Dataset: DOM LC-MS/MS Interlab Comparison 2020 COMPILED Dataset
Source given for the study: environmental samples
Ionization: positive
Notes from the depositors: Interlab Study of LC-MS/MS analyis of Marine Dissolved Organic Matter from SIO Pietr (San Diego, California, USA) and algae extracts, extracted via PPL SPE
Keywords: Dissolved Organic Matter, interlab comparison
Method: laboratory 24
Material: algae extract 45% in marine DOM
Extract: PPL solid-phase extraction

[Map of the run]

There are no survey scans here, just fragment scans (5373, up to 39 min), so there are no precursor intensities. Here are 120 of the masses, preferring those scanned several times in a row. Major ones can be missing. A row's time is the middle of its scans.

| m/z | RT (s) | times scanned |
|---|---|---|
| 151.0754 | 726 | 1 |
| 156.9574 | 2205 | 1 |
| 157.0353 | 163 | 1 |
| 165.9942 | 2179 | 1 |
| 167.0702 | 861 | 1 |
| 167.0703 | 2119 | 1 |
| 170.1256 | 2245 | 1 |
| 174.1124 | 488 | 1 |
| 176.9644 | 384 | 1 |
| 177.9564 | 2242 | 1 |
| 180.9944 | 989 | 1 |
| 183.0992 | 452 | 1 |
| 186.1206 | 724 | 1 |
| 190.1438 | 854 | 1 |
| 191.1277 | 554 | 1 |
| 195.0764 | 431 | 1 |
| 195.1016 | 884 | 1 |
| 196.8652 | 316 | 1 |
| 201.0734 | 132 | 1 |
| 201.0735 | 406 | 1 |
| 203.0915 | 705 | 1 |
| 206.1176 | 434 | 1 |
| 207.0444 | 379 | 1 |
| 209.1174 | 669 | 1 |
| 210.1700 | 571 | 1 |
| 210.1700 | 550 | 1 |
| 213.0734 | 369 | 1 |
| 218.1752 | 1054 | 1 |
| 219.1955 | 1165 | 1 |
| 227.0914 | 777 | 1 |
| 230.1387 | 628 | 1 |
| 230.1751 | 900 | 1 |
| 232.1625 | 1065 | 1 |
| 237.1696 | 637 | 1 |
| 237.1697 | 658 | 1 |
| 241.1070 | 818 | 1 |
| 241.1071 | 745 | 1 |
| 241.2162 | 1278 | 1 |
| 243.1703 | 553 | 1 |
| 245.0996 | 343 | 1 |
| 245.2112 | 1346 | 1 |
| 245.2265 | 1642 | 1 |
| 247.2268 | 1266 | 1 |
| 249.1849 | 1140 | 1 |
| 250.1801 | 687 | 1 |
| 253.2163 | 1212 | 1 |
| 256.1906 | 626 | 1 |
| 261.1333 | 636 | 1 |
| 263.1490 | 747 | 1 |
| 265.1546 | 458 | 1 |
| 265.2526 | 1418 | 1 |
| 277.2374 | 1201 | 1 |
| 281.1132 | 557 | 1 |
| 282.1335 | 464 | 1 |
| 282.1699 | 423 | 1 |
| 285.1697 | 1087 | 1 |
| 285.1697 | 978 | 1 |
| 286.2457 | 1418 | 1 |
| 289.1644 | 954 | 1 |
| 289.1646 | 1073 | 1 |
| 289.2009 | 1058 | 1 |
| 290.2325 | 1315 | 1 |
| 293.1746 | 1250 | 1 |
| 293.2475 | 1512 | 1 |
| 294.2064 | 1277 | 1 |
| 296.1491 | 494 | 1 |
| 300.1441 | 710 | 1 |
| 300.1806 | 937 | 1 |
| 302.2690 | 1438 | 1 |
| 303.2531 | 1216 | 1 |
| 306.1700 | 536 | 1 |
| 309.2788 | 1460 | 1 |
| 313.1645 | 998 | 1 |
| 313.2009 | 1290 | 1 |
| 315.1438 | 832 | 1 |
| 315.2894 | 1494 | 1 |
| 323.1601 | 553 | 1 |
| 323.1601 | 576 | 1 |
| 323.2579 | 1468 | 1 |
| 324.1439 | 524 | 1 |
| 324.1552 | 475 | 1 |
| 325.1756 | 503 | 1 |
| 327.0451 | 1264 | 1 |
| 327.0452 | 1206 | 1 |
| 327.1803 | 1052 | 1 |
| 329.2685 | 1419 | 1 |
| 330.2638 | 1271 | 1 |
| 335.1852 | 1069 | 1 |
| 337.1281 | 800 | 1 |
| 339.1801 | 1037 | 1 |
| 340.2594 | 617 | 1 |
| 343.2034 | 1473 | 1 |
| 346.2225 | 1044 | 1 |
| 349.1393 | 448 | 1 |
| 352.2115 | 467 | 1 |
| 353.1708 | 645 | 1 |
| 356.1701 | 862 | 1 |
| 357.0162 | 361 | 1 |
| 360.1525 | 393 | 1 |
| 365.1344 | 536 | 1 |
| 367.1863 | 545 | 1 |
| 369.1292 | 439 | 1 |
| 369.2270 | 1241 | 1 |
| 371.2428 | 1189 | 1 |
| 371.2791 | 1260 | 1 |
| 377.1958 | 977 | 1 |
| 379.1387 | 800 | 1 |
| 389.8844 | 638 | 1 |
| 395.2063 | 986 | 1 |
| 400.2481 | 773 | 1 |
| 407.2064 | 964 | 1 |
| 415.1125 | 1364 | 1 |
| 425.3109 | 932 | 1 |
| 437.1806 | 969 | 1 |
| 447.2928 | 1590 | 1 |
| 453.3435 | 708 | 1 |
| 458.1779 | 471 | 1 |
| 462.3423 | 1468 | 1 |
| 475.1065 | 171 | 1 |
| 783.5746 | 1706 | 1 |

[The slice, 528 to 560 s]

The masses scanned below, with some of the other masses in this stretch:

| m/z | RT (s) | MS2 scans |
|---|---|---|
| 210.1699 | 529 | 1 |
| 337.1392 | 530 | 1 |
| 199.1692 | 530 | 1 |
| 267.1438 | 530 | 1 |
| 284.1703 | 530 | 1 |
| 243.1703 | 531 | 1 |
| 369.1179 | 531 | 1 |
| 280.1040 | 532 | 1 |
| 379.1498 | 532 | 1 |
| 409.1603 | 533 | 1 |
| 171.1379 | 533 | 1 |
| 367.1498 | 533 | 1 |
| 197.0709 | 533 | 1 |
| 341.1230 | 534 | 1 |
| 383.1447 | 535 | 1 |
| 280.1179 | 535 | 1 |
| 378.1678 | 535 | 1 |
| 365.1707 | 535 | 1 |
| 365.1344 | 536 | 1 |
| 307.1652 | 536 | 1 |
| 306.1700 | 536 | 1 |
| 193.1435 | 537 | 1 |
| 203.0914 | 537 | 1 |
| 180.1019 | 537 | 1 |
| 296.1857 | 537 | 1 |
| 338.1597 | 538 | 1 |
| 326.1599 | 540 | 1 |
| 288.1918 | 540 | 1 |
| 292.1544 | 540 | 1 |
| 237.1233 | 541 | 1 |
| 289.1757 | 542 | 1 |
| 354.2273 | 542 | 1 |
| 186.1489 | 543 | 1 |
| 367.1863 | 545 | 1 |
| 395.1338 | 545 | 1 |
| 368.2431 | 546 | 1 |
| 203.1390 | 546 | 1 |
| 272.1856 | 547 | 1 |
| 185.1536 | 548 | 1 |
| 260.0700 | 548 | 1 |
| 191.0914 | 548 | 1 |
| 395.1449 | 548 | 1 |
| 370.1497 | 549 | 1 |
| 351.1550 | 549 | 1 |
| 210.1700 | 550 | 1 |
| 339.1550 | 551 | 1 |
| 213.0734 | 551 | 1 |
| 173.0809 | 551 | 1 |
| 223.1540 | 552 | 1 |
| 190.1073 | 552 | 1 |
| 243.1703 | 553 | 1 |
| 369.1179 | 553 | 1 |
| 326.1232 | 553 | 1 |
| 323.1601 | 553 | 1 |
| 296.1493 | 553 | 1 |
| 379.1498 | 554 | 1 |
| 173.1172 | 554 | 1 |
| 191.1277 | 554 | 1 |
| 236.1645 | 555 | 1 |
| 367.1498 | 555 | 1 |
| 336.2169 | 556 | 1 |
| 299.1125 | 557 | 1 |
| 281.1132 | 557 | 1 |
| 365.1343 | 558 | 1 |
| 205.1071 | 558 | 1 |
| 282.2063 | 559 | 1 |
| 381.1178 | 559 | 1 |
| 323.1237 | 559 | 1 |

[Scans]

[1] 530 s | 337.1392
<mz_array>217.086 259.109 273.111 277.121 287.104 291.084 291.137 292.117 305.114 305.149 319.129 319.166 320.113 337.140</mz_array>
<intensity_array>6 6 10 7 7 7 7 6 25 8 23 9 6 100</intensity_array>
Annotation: C16H21N2O6+; most likely C16H20N2O6 as [M+H]+. No structure assigned. This scan alone may not settle the call. Estimated probability 0.77.
Assigned peaks:
337.140 C16H21N2O6+ (precursor)
320.113 C16H18NO6+ (NH3 lost)
319.129 C16H19N2O5+ (H2O lost)
305.114 C15H17N2O5+ (CH4O lost)
292.117 C15H18NO5+ (CH3NO lost)
217.086 C13H13O3+ (C3H8N2O3 lost)

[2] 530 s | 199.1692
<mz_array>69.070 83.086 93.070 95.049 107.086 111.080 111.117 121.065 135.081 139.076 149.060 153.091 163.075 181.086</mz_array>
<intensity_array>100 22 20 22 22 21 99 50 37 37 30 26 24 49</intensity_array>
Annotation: Tentatively 5-Dodecanolide, CCCCCCCC1CCCC(=O)O1 (C12H22O2, [M+H]+). Estimated probability 0.56.
Assigned peaks:
111.117 C8H15+ (C4H8O2 lost)
111.080 C7H11O+ (C5H12O lost)
107.086 C8H11+
95.049 C6H7O+
93.070 C7H9+
83.086 C6H11+ (C6H12O2 lost)
69.070 C5H9+ (C7H14O2 lost)
Structure candidates for C12H22O2 [M+H]+, most likely first:
5-Dodecanolide, CCCCCCCC1CCCC(=O)O1: 0.56
none of these: 0.44

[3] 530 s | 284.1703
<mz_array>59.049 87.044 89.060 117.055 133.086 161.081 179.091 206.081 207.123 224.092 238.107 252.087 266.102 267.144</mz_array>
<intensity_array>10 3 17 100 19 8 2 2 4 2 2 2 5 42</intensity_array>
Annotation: Tentatively COC(=O)COCCOCCOCCOCCO (C11H22O7, [M+NH4]+). Estimated probability 0.69. Likely class: Carboxylic acids and derivatives.
Assigned peaks:
267.144 C11H23O7+ (NH3 lost)
207.123 C9H19O5+ (C2H7NO2 lost)
133.086 C6H13O3+ (C5H13NO4 lost)
117.055 C5H9O3+
89.060 C4H9O2+ (C7H17NO5 lost)
59.049 C3H7O+
Structure candidates for C11H22O7 [M+NH4]+, most likely first:
COC(=O)COCCOCCOCCOCCO: 0.69
none of these: 0.31

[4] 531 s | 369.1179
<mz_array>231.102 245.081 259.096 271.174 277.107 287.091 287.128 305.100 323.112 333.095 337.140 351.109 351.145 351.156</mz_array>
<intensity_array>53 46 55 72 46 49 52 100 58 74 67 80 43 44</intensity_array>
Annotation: C17H21O9+; most likely C17H20O9 as [M+H]+. No structure assigned. Estimated probability 0.74.
Assigned peaks:
323.112 C16H19O7+ (CH2O2 lost)
287.091 C16H15O5+
277.107 C15H17O5+ (C2H4O4 lost)
259.096 C15H15O4+ (C2H6O5 lost)
245.081 C14H13O4+ (C3H8O5 lost)
231.102 C14H15O3+ (C3H6O6 lost)

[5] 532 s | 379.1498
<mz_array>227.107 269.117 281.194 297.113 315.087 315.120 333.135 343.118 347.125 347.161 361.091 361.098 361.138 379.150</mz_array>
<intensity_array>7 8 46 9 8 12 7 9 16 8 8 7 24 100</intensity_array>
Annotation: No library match. Formula: undetermined. Precursor loses CH4O to 347.125.

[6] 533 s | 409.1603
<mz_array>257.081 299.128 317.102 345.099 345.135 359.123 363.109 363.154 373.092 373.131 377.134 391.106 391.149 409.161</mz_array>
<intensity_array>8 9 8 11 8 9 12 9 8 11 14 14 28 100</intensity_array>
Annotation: Likely metal adduct ion. Estimated probability 0.65.

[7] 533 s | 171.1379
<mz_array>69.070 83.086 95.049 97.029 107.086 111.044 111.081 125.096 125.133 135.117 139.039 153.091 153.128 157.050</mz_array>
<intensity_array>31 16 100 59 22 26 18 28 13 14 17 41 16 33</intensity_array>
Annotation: C10H19O2+; most likely C10H18O2 as [M+H]+. No structure assigned. Much of the strong signal is not assigned to this ion.

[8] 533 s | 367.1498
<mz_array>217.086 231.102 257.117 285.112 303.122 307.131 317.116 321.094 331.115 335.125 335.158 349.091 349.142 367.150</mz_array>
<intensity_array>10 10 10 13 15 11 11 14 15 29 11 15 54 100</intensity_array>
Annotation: Ion formula probably C17H23N2O7+. This ion alone may not settle the call. Estimated probability 0.69.
Assigned peaks:
367.150 C17H23N2O7+ (precursor)
335.125 C16H19N2O6+ (CH4O lost)
257.117 C16H17O3+ (CH6N2O4 lost)
231.102 C14H15O3+ (C3H8N2O4 lost)
217.086 C13H13O3+ (C4H10N2O4 lost)

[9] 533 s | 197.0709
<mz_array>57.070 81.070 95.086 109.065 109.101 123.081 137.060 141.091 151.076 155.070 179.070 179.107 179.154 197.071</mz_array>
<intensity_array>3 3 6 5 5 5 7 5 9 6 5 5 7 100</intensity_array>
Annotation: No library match. Formula: undetermined. Low-mass fragments fit 123.081 C8H11O+, 109.101 C8H13+, 109.065 C7H9O+, 95.086 C7H11+, 81.070 C6H9+, 57.070 C4H9+.

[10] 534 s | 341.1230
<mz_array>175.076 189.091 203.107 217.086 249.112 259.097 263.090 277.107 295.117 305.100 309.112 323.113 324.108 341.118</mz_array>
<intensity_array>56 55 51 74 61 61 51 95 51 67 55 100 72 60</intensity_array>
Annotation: C16H21O8+; most likely C16H20O8 as [M+H]+. No structure assigned. Estimated probability 0.90.
Assigned peaks:
323.113 C16H19O7+ (H2O lost)
295.117 C15H19O6+ (CH2O2 lost)
277.107 C15H17O5+ (CH2O2 + H2O lost)
259.097 C15H15O4+
249.112 C14H17O4+ (C2H4O4 lost)
217.086 C13H13O3+ (C3H8O5 lost)
203.107 C13H15O2+ (C3H6O6 lost)
189.091 C12H13O2+ (C4H8O6 lost)
175.076 C11H11O2+ (C5H10O6 lost)

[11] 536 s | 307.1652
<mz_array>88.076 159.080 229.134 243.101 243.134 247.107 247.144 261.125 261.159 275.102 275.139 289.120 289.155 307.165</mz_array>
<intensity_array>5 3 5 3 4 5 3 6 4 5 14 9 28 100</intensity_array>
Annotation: The ion is C16H23N2O4+. Estimated probability 0.99.
Assigned peaks:
307.165 C16H23N2O4+ (precursor)
289.155 C16H21N2O3+ (H2O lost)
275.139 C15H19N2O3+ (CH4O lost)
261.159 C15H21N2O2+ (CH2O2 lost)
247.144 C14H19N2O2+ (C2H4O2 lost)
247.107 C13H15N2O3+ (C3H8O lost)
243.134 C11H19N2O4+ (C5H4 lost)
243.101 C15H15O3+
229.134 C14H17N2O+ (C2H6O3 lost)
159.080 C11H11O+ (C5H12N2O3 lost)
88.076 C4H10NO+

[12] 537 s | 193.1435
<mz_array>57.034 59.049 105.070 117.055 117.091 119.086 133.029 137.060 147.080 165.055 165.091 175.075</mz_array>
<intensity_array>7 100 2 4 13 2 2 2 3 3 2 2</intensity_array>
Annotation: C9H21O4+; most likely C9H20O4 as [M+H]+. No structure assigned. Estimated probability 0.97. Likely class: Organooxygen compounds.
Assigned peaks:
117.091 C6H13O2+ (C3H8O2 lost)
59.049 C3H7O+ (C6H14O3 lost)
57.034 C3H5O+
Structure candidates for C9H20O4 [M+H]+, most likely first:
2-[2-(2-hydroxypropoxy)propoxy]propan-1-ol, CC(O)COC(C)COC(C)CO: 0.21
3-[3-(3-hydroxypropoxy)propoxy]propan-1-ol, OCCCOCCCOCCCO: 0.07
none of these: 0.72

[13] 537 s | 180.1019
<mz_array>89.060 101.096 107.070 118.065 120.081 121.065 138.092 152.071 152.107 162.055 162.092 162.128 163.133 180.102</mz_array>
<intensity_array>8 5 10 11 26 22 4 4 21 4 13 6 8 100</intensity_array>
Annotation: The ion is C10H14NO2+. May be an in-source fragment. Estimated probability 1.00.
Assigned peaks:
180.102 C10H14NO2+ (precursor)
162.092 C10H12NO+ (H2O lost)
152.107 C9H14NO+ (CO lost)
152.071 C8H10NO2+ (C2H4 lost)
138.092 C8H12NO+ (C2H2O lost)
121.065 C8H9O+ (C2H5NO lost)
120.081 C8H10N+ (C2H4O2 lost)
118.065 C8H8N+ (C2H6O2 lost)

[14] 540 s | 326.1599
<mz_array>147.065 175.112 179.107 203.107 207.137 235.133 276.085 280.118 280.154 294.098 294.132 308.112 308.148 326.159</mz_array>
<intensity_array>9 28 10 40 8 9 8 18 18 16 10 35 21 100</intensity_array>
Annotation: C16H24NO6+; most likely C16H23NO6 as [M+H]+. No structure assigned. Estimated probability 0.91. Likely class: Carboxylic acids and derivatives.
Assigned peaks:
326.159 C16H24NO6+ (precursor)
280.154 C15H22NO4+ (CH2O2 lost)
280.118 C14H18NO5+ (C2H6O lost)
235.133 C14H19O3+ (C2H5NO3 lost)
207.137 C13H19O2+ (C3H5NO4 lost)
203.107 C13H15O2+ (C3H9NO4 lost)
179.107 C11H15O2+ (C5H9NO4 lost)
175.112 C12H15O+ (C4H9NO5 lost)
147.065 C6H11O4+ (C10H13NO2 lost)

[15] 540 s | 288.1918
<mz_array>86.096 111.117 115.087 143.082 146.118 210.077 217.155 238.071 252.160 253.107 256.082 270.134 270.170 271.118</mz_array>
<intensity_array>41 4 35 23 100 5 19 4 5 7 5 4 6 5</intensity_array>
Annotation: C13H26N3O4+; most likely C13H25N3O4 as [M+H]+. No structure assigned. Estimated probability 0.94. Likely class: Polypeptides.
Assigned peaks:
217.155 C10H21N2O3+ (C3H5NO lost)
146.118 C7H16NO2+ (C6H10N2O2 lost)
143.082 C6H11N2O2+ (C7H15NO2 lost)
115.087 C5H11N2O+ (C8H15NO3 lost)
111.117 C8H15+ (C5H11N3O4 lost)
86.096 C5H12N+
Structure candidates for C13H25N3O4 [M+H]+, most likely first:
COC(=O)C(CC(C)C)NC(=O)C(C)NC(=O)C(C)N (in silico): 0.12
CCC(C)C(NC(=O)C(C)NC(=O)C(C)N)C(=O)OC (in silico): 0.04
none of these: 0.84

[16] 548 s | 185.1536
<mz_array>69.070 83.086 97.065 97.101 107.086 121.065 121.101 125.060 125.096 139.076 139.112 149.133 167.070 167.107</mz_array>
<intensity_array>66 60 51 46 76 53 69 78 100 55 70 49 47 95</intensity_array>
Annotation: C11H21O2+; most likely C11H20O2 as [M+H]+. No structure assigned. Estimated probability 0.98.
Assigned peaks:
149.133 C11H17+ (2 H2O lost)
139.112 C9H15O+ (C2H6O lost)
125.096 C8H13O+ (C3H8O lost)
121.101 C9H13+
107.086 C8H11+
97.101 C7H13+ (C4H8O2 lost)
97.065 C6H9O+ (C5H12O lost)
83.086 C6H11+ (C5H10O2 lost)
69.070 C5H9+ (C6H12O2 lost)

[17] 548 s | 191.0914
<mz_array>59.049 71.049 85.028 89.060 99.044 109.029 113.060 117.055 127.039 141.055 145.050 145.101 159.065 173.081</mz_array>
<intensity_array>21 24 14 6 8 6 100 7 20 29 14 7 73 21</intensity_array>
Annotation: C8H15O5+; most likely C8H14O5 as [M+H]+. No structure assigned. Estimated probability 0.99.
Assigned peaks:
173.081 C8H13O4+ (H2O lost)
159.065 C7H11O4+ (CH4O lost)
145.050 C6H9O4+ (C2H6O lost)
141.055 C7H9O3+
127.039 C6H7O3+
117.055 C5H9O3+ (C3H6O2 lost)
113.060 C6H9O2+ (C2H6O3 lost)
109.029 C6H5O2+
99.044 C5H7O2+ (C3H8O3 lost)
89.060 C4H9O2+ (C4H6O3 lost)
85.028 C4H5O2+ (C4H10O3 lost)
71.049 C4H7O+ (C4H8O4 lost)
59.049 C3H7O+ (C5H8O4 lost)

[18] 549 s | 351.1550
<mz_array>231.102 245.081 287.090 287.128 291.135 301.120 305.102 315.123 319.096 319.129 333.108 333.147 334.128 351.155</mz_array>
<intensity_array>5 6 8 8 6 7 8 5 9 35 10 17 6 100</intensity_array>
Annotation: The ion is C17H23N2O6+. Estimated probability 1.00.
Assigned peaks:
351.155 C17H23N2O6+ (precursor)
334.128 C17H20NO6+ (NH3 lost)
319.129 C16H19N2O5+ (CH4O lost)
305.102 C16H17O6+ (CH6N2 lost)
245.081 C14H13O4+ (C3H10N2O2 lost)
231.102 C14H15O3+ (C3H8N2O3 lost)

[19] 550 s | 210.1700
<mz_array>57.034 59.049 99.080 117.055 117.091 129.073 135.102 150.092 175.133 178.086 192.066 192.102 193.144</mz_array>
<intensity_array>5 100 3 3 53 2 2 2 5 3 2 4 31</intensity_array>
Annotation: C9H24NO4+; most likely C9H20O4 as [M+NH4]+. No structure assigned. Estimated probability 0.96. Likely class: Organooxygen compounds.
Assigned peaks:
193.144 C9H21O4+ (NH3 lost)
175.133 C9H19O3+ (H2O + NH3 lost)
117.091 C6H13O2+
59.049 C3H7O+
57.034 C3H5O+
Structure candidates for C9H20O4 [M+NH4]+, most likely first:
1-[2-(2-hydroxypropoxy)propoxy]propan-2-ol, CC(O)COCC(C)OCC(C)O: 0.14
3-[3-(3-hydroxypropoxy)propoxy]propan-1-ol, OCCCOCCCOCCCO: 0.12
2-[2-(2-hydroxypropoxy)propoxy]propan-1-ol, CC(O)COC(C)COC(C)CO: 0.07
none of these: 0.67

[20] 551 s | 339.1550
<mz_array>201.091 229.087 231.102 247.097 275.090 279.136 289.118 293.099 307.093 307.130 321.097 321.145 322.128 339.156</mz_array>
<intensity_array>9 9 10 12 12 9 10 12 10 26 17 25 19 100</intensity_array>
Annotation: Ion formula probably C16H23N2O6+. This ion alone may not settle the call. Estimated probability 0.54.
Assigned peaks:
339.156 C16H23N2O6+ (precursor)
322.128 C16H20NO6+ (NH3 lost)
321.145 C16H21N2O5+ (H2O lost)
307.130 C15H19N2O5+ (CH4O lost)
289.118 C15H17N2O4+
247.097 C14H15O4+ (C2H8N2O2 lost)
231.102 C14H15O3+ (C2H8N2O3 lost)
229.087 C14H13O3+
201.091 C13H13O2+ (C3H10N2O4 lost)

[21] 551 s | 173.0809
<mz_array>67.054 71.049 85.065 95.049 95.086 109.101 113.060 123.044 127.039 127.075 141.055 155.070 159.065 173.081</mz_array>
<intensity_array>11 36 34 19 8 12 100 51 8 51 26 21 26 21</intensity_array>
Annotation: The ion is C8H13O4+. Estimated probability 1.00.
Assigned peaks:
173.081 C8H13O4+ (precursor)
159.065 C7H11O4+ (CH2 lost)
155.070 C8H11O3+ (H2O lost)
141.055 C7H9O3+ (CH4O lost)
127.075 C7H11O2+ (CH2O2 lost)
127.039 C6H7O3+ (C2H6O lost)
123.044 C7H7O2+
113.060 C6H9O2+ (C2H4O2 lost)
95.086 C7H11+ (CH2O4 lost)
95.049 C6H7O+ (C2H6O3 lost)
85.065 C5H9O+ (C3H4O3 lost)
71.049 C4H7O+ (C4H6O3 lost)
67.054 C5H7+ (C3H6O4 lost)

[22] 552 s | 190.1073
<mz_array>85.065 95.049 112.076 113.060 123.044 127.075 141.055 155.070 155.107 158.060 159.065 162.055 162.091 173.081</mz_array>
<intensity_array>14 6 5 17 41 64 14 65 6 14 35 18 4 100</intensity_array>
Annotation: The ion is C8H16NO4+. Estimated probability 1.00.
Assigned peaks:
173.081 C8H13O4+ (NH3 lost)
159.065 C7H11O4+ (CH5N lost)
155.070 C8H11O3+ (H2O + NH3 lost)
141.055 C7H9O3+
127.075 C7H11O2+ (CH5NO2 lost)
123.044 C7H7O2+
113.060 C6H9O2+ (C2H7NO2 lost)
95.049 C6H7O+
85.065 C5H9O+ (C3H7NO3 lost)

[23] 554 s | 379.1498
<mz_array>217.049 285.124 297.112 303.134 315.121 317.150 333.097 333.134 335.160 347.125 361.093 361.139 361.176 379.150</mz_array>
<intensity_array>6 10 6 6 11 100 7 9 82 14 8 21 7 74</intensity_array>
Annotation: Best formula C18H22N2O7 as [M+H]+; not identified further.
Assigned peaks:
379.150 C18H23N2O7+ (precursor)
361.139 C18H21N2O6+ (H2O lost)
347.125 C17H19N2O6+ (CH4O lost)
335.160 C17H23N2O5+ (CO2 lost)
333.097 C17H17O7+ (CH6N2 lost)
317.150 C17H21N2O4+ (CH2O3 lost)
303.134 C16H19N2O4+ (C2H4O3 lost)
285.124 C16H17N2O3+ (C2H6O4 lost)
217.049 C12H9O4+ (C6H14N2O3 lost)

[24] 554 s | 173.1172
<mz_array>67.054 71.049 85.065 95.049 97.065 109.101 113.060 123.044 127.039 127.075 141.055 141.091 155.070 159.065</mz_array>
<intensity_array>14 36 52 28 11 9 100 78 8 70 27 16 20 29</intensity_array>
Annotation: C9H17O3+; most likely C9H16O3 as [M+H]+. No structure assigned. Estimated probability 0.93.
Assigned peaks:
141.091 C8H13O2+ (CH4O lost)
127.075 C7H11O2+ (C2H6O lost)
113.060 C6H9O2+ (C3H8O lost)
109.101 C8H13+ (CH2O2 + H2O lost)
97.065 C6H9O+ (C3H8O2 lost)
95.049 C6H7O+
85.065 C5H9O+ (C4H8O2 lost)
71.049 C4H7O+ (C5H10O2 lost)
67.054 C5H7+ (C4H10O3 lost)

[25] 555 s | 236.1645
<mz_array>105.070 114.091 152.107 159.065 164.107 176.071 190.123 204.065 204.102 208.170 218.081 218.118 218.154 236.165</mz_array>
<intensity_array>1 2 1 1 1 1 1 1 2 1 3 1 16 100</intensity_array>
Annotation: The ion is C14H22NO2+. Estimated probability 1.00.
Assigned peaks:
236.165 C14H22NO2+ (precursor)
218.154 C14H20NO+ (H2O lost)
208.170 C13H22NO+ (CO lost)
190.123 C12H16NO+ (C2H6O lost)
164.107 C10H14NO+ (C4H8O lost)
152.107 C9H14NO+ (C5H8O lost)
114.091 C6H12NO+ (C8H10O lost)
105.070 C8H9+ (C6H13NO2 lost)

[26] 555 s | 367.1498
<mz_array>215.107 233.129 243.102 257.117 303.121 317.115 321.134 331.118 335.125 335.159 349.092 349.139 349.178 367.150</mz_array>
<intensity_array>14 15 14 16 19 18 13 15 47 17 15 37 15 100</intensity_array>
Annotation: The ion is C17H23N2O7+. This ion alone may not settle the call. Estimated probability 0.94.
Assigned peaks:
367.150 C17H23N2O7+ (precursor)
349.139 C17H21N2O6+ (H2O lost)
335.125 C16H19N2O6+ (CH4O lost)
257.117 C16H17O3+ (CH6N2O4 lost)
243.102 C15H15O3+ (C2H8N2O4 lost)
233.129 C13H17N2O2+ (C4H6O5 lost)
215.107 C14H15O2+ (C3H8N2O5 lost)

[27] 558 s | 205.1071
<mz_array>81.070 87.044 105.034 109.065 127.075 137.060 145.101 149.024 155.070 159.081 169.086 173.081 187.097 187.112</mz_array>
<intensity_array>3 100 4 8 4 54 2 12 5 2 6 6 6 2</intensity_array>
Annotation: C9H17O5+; most likely C9H16O5 as [M+H]+. No structure assigned. Estimated probability 0.86.
Assigned peaks:
187.097 C9H15O4+ (H2O lost)
173.081 C8H13O4+ (CH4O lost)
169.086 C9H13O3+ (2 H2O lost)
155.070 C8H11O3+
137.060 C8H9O2+
127.075 C7H11O2+ (C2H6O3 lost)
109.065 C7H9O+
105.034 C7H5O+
87.044 C4H7O2+ (C5H10O3 lost)

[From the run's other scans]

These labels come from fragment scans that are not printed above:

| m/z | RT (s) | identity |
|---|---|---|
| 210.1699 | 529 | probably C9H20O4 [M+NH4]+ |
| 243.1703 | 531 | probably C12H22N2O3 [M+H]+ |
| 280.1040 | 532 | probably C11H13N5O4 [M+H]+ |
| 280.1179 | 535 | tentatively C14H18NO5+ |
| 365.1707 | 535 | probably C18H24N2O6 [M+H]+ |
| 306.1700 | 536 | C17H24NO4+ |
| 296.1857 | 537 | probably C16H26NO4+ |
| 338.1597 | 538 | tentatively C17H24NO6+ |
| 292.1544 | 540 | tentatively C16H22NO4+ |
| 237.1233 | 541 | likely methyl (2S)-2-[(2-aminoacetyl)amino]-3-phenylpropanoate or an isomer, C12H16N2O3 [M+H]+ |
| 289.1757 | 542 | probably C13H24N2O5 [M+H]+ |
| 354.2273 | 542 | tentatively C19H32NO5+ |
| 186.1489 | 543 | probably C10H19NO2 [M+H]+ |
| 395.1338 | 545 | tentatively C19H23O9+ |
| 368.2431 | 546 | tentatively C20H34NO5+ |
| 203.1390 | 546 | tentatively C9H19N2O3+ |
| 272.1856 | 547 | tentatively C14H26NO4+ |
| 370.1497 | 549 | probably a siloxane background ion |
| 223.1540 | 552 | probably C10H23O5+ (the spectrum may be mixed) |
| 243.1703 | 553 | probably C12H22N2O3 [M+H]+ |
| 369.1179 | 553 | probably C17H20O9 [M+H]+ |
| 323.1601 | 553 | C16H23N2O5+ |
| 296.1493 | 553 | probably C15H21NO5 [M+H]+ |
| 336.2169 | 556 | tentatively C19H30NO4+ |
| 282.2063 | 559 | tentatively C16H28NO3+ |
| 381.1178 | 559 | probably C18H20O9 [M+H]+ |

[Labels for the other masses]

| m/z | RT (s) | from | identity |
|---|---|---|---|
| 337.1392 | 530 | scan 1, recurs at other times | probably C16H20N2O6 [M+H]+ (perhaps background, or a peak's tail) |
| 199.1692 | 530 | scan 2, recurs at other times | tentatively 5-Dodecanolide, C12H22O2 [M+H]+ (perhaps background, or a peak's tail) |
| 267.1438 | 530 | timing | probably [M+H]+ of the molecule that gives 284.1703 (tentatively COC(=O)COCCOCCOCCOCCO), usually a lab contaminant |
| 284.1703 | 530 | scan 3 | tentatively COC(=O)COCCOCCOCCOCCO, C11H22O7 [M+NH4]+, usually a lab contaminant |
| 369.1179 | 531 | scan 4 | probably C17H20O9 [M+H]+ |
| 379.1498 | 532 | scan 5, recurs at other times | unassigned (perhaps background, or a peak's tail) |
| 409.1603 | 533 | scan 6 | probably a metal adduct ion |
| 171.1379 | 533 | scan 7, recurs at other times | probably C10H18O2 [M+H]+ (the spectrum may be mixed) (perhaps background, or a peak's tail) |
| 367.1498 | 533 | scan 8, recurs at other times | tentatively C17H23N2O7+ (perhaps background, or a peak's tail) |
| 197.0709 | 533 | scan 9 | unassigned |
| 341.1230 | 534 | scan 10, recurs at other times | probably C16H20O8 [M+H]+ (perhaps background, or a peak's tail) |
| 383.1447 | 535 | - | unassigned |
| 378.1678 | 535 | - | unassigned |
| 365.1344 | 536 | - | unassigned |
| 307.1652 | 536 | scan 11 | C16H23N2O4+ |
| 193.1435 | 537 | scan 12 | probably C9H20O4 [M+H]+ |
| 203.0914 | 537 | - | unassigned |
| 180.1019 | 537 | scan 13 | C10H14NO2+ |
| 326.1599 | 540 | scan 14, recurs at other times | probably C16H23NO6 [M+H]+ (perhaps background, or a peak's tail) |
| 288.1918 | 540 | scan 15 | probably C13H25N3O4 [M+H]+ |
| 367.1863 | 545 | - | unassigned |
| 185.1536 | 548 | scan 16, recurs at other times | probably C11H20O2 [M+H]+ (perhaps background, or a peak's tail) |
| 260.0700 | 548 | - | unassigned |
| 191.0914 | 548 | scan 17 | probably C8H14O5 [M+H]+ |
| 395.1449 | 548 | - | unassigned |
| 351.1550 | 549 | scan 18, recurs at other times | C17H23N2O6+ (perhaps background, or a peak's tail) |
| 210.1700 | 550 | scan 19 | probably C9H20O4 [M+NH4]+ |
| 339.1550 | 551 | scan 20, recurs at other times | tentatively C16H23N2O6+ (perhaps background, or a peak's tail) |
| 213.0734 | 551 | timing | probably [M+Na]+ of the molecule that gives 191.0914 (C8H14O5) |
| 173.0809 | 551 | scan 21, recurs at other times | C8H13O4+ (perhaps background, or a peak's tail) |
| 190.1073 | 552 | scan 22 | C8H16NO4+ |
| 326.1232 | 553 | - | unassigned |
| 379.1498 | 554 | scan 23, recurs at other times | probably C18H22N2O7 [M+H]+ (perhaps background, or a peak's tail) |
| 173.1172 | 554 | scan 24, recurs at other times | probably C9H16O3 [M+H]+ (perhaps background, or a peak's tail) |
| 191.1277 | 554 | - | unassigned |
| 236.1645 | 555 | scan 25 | C14H22NO2+ |
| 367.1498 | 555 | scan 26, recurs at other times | probably C17H23N2O7+ (perhaps background, or a peak's tail) |
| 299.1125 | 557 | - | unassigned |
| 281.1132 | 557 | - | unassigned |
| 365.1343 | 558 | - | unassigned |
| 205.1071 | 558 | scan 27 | probably C9H16O5 [M+H]+ |
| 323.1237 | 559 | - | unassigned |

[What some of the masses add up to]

- At 530 s, 2 masses probably come from one molecule, tentatively COC(=O)COCCOCCOCCOCCO (C11H22O7), usually a lab contaminant: 284.1703 [M+NH4]+ and 267.1438 [M+H]+.
- At 548 s, 2 masses probably come from one molecule, C8H14O5: 191.0914 [M+H]+ and 213.0734 [M+Na]+.